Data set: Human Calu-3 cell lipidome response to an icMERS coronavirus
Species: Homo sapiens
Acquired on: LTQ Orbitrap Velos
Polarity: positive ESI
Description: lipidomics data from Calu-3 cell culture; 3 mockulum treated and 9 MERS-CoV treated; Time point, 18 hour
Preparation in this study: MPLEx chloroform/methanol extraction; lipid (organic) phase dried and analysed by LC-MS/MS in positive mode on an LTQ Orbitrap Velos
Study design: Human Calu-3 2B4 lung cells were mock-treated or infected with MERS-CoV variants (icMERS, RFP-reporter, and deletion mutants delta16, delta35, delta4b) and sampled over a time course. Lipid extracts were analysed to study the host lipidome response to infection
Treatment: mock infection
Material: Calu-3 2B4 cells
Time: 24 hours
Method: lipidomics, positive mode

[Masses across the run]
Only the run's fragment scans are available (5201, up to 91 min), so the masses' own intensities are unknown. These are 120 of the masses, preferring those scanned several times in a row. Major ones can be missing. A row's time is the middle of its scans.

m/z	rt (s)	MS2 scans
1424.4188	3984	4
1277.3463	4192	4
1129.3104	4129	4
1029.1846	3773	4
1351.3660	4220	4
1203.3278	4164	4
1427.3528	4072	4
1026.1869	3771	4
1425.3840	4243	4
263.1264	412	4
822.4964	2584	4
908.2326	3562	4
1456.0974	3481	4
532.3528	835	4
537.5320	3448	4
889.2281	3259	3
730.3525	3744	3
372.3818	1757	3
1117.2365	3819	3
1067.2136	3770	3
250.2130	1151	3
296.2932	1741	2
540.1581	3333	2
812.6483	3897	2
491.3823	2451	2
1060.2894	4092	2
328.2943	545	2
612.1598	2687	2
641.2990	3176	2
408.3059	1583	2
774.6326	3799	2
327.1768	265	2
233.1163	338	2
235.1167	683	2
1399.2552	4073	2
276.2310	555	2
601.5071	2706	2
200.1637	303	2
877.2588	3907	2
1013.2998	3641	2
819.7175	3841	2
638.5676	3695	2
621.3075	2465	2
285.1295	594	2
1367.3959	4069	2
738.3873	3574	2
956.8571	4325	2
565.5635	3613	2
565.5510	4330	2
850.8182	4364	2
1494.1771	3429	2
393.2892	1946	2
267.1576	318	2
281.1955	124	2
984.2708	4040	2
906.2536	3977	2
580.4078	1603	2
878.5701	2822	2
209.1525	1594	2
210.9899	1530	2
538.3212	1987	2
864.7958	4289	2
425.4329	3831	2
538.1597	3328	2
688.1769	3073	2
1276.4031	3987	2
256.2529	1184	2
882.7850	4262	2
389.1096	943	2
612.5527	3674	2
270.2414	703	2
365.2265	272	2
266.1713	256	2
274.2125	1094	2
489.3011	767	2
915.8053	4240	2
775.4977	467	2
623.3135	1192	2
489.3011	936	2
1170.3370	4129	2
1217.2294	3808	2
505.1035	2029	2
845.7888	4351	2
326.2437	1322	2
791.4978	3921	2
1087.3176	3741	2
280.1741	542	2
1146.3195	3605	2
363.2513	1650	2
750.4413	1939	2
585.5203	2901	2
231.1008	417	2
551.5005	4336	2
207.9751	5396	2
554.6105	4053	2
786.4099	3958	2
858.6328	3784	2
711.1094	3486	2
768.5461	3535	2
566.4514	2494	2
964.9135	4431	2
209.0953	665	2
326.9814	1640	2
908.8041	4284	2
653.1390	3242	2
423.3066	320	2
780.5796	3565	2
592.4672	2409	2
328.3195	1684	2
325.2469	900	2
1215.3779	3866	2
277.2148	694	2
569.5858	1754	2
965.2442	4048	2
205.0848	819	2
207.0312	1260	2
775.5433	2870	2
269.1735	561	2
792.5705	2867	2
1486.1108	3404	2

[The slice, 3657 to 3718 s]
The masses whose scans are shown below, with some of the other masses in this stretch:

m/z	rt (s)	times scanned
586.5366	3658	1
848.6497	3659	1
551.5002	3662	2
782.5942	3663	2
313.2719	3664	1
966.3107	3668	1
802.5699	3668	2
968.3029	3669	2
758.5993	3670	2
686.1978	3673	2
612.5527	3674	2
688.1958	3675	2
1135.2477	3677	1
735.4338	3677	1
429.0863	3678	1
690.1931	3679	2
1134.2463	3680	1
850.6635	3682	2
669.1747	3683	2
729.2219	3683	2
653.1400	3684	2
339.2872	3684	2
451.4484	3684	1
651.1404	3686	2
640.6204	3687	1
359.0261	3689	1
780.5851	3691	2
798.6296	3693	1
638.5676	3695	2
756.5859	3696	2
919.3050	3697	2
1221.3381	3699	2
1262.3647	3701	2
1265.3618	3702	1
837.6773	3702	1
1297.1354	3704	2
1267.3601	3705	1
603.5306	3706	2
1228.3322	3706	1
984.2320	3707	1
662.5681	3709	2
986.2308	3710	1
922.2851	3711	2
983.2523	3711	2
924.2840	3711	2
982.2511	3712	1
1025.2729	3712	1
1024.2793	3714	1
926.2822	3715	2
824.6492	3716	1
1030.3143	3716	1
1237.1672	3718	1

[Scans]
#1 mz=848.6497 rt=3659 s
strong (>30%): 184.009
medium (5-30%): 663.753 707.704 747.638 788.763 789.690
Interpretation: Ion formula probably C50H91NO7P+. This scan alone may not settle the call.

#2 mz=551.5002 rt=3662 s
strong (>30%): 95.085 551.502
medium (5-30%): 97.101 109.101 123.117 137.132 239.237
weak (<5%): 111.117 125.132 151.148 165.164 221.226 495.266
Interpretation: The ion is C35H67O4+. Likely class: Glycerolipids.
Peak formulas, by exact mass: 95.085: C7H11+; 97.101: C7H13+; 109.101: C8H13+; 111.117: C8H15+; 123.117: C9H15+; 125.132: C9H17+; 137.132: C10H17+; 151.148: C11H19+; 165.164: C12H21+; 221.226: C16H29+; 239.237: C16H31O+; 551.502: C35H67O4+ precursor

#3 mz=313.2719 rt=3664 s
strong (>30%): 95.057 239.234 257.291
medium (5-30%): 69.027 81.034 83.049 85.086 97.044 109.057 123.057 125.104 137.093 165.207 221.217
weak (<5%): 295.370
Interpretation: Ion formula probably C19H37O3+. This scan alone may not settle the call. Some main peaks are unassigned, so the spectrum may be mixed.

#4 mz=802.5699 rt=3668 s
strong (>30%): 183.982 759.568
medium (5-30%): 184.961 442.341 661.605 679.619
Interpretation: A weak lead: PE 42:6, C47H82NO8P, [M+H-H2O]+.
Peak formulas, by exact mass: 759.568: C46H80O6P+ (loss of HNCO)

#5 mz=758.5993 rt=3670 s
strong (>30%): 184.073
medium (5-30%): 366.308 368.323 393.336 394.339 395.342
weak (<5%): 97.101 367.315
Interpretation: Ion formula probably C43H85NO7P+. Likely class: Glycerophospholipids.
Peak formulas, by exact mass: 97.101: C7H13+; 184.073: C5H15NO4P+; 393.336: C25H45O3+

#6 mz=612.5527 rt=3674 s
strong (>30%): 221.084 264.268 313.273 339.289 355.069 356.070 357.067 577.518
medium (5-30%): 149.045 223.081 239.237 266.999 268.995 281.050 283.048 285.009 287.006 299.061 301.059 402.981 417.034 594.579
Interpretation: Formula only (level 4): ion C37H74NO5+; adduct uncertain.
Peak formulas, by exact mass: 149.045: C5H9O5+; 239.237: C16H31O+; 264.268: C18H34N+; 313.273: C19H37O3+; 339.289: C21H39O3+; 577.518: C37H69O4+ (loss of H2O + NH3)

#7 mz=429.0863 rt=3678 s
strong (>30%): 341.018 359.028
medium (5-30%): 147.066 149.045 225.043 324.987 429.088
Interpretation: Reads as siloxane background ion.

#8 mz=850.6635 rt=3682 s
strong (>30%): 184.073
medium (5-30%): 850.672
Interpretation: Ion C50H93NO7P+, likely [M+H]+ of C50H92NO7P; structure open.
Peak formulas, by exact mass: 184.073: C5H15NO4P+; 850.672: C50H93NO7P+ precursor

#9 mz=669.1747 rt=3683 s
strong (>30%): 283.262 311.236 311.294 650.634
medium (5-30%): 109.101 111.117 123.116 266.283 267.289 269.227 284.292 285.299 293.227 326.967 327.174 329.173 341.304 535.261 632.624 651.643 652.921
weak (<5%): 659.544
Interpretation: Fragments with one fitting formula: 123.116 C9H15+, 111.117 C8H15+, 109.101 C8H13+. No formula scored well. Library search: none.

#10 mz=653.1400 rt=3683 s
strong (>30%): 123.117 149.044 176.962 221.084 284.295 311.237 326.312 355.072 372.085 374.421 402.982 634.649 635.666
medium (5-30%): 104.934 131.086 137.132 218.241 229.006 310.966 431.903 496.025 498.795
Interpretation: Fragments with one fitting formula: 137.132 C10H17+, 131.086 C10H11+, 123.117 C9H15+. No formula scored well. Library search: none.

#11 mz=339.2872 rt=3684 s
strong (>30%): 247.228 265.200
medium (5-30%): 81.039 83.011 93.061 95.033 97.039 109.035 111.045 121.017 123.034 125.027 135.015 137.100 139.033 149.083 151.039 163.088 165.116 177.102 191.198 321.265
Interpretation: The ion is C21H39O3+. This scan alone may not settle the call. Some main peaks are unassigned, so the spectrum may be mixed.

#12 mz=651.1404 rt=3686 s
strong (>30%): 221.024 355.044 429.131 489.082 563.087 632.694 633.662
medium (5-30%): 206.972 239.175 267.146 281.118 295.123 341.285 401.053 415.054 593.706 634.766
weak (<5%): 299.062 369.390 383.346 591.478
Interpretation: Reads as siloxane background ion. This scan alone may not settle the call.

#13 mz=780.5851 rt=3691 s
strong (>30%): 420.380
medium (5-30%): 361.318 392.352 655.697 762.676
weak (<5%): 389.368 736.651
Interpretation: The ion is C45H83NO7P+. This scan alone may not settle the call.

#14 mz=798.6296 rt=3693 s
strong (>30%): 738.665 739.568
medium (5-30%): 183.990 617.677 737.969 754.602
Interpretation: Ion formula probably C46H89NO7P+. This scan alone may not settle the call.

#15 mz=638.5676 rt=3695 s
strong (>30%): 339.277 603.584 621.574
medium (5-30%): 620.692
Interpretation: Ion formula probably C39H76NO5+. This scan alone may not settle the call.

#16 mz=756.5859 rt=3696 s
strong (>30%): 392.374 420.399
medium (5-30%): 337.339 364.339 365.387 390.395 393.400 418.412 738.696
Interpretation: The ion is C43H83NO7P+. This scan alone may not settle the call. Some main peaks are unassigned, so the spectrum may be mixed.

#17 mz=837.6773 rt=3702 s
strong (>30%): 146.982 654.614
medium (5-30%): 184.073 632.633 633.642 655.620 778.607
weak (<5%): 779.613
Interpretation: Likely the lipid SM 42:1;O2 (C47H95N2O6P, [M+Na]+).
Peak formulas, by exact mass: 146.982: C2H5NaO4P+; 654.614: C42H81NNaO2+ (loss of C5H14NO4P); 778.607: C44H86NNaO6P+ (loss of C3H9N)

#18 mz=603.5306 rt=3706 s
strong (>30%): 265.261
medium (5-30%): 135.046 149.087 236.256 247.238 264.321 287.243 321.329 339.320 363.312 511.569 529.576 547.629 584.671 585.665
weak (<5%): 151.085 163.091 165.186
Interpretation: The ion is C39H71O4+. This scan alone may not settle the call. Some main peaks are unassigned, so the spectrum may be mixed.

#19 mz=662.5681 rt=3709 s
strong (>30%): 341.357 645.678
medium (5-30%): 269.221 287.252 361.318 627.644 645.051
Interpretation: Ion formula probably C41H76NO5+. This scan alone may not settle the call. Some main peaks are unassigned, so the spectrum may be mixed.

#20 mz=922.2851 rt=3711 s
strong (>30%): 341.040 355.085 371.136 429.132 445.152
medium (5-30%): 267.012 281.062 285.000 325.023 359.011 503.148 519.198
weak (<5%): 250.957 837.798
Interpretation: Reads as siloxane background ion. This scan alone may not settle the call.

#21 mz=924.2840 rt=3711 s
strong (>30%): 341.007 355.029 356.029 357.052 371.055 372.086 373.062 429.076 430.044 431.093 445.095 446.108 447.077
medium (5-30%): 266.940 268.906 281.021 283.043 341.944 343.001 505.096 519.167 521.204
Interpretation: Reads as siloxane background ion. This scan alone may not settle the call.

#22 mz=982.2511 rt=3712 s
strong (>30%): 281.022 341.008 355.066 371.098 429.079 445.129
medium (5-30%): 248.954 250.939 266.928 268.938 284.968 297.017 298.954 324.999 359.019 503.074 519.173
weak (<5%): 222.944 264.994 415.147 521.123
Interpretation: Reads as siloxane background ion. This scan alone may not settle the call.

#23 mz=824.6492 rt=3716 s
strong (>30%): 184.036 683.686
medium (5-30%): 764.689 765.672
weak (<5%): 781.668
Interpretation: Ion formula probably C48H91NO7P+. This scan alone may not settle the call.

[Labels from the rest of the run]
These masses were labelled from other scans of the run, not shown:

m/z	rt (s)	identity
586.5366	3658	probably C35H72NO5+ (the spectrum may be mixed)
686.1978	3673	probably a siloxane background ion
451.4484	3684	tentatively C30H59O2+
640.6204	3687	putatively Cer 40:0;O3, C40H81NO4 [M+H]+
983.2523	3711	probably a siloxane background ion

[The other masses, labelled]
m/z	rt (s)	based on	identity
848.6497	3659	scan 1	tentatively C50H91NO7P+
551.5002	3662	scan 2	C35H67O4+
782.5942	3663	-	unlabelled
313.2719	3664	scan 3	tentatively C19H37O3+ (the spectrum may be mixed)
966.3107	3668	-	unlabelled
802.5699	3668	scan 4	tentatively PE 42:6, C47H82NO8P [M+H-H2O]+
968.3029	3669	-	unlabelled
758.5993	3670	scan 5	tentatively C43H85NO7P+
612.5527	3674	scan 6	C37H74NO5+
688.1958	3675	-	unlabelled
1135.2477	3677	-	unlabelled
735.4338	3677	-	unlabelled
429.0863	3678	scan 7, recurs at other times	probably a siloxane background ion (perhaps background, or a peak's tail)
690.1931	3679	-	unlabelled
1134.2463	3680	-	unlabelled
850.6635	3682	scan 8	probably C50H92NO7P [M+H]+
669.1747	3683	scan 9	unlabelled
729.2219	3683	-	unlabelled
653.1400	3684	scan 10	unlabelled
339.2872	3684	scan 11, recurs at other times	probably C21H39O3+ (the spectrum may be mixed) (perhaps background, or a peak's tail)
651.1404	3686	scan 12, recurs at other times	probably a siloxane background ion (perhaps background, or a peak's tail)
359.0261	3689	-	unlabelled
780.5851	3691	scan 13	probably C45H83NO7P+
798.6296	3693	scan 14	tentatively C46H89NO7P+
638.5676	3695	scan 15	tentatively C39H76NO5+
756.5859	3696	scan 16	probably C43H83NO7P+ (the spectrum may be mixed)
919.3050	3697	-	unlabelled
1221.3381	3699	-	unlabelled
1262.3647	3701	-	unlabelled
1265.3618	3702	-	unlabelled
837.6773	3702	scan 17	likely SM 42:1;O2, C47H95N2O6P [M+Na]+
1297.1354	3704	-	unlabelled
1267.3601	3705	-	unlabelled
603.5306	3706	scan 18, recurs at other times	probably C39H71O4+ (the spectrum may be mixed) (perhaps background, or a peak's tail)
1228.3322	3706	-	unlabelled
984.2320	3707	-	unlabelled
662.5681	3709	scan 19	tentatively C41H76NO5+ (the spectrum may be mixed)
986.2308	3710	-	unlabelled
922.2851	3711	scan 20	probably a siloxane background ion
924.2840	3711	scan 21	probably a siloxane background ion
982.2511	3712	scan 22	probably a siloxane background ion
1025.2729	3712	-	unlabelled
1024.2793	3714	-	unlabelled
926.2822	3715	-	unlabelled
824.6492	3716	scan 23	tentatively C48H91NO7P+
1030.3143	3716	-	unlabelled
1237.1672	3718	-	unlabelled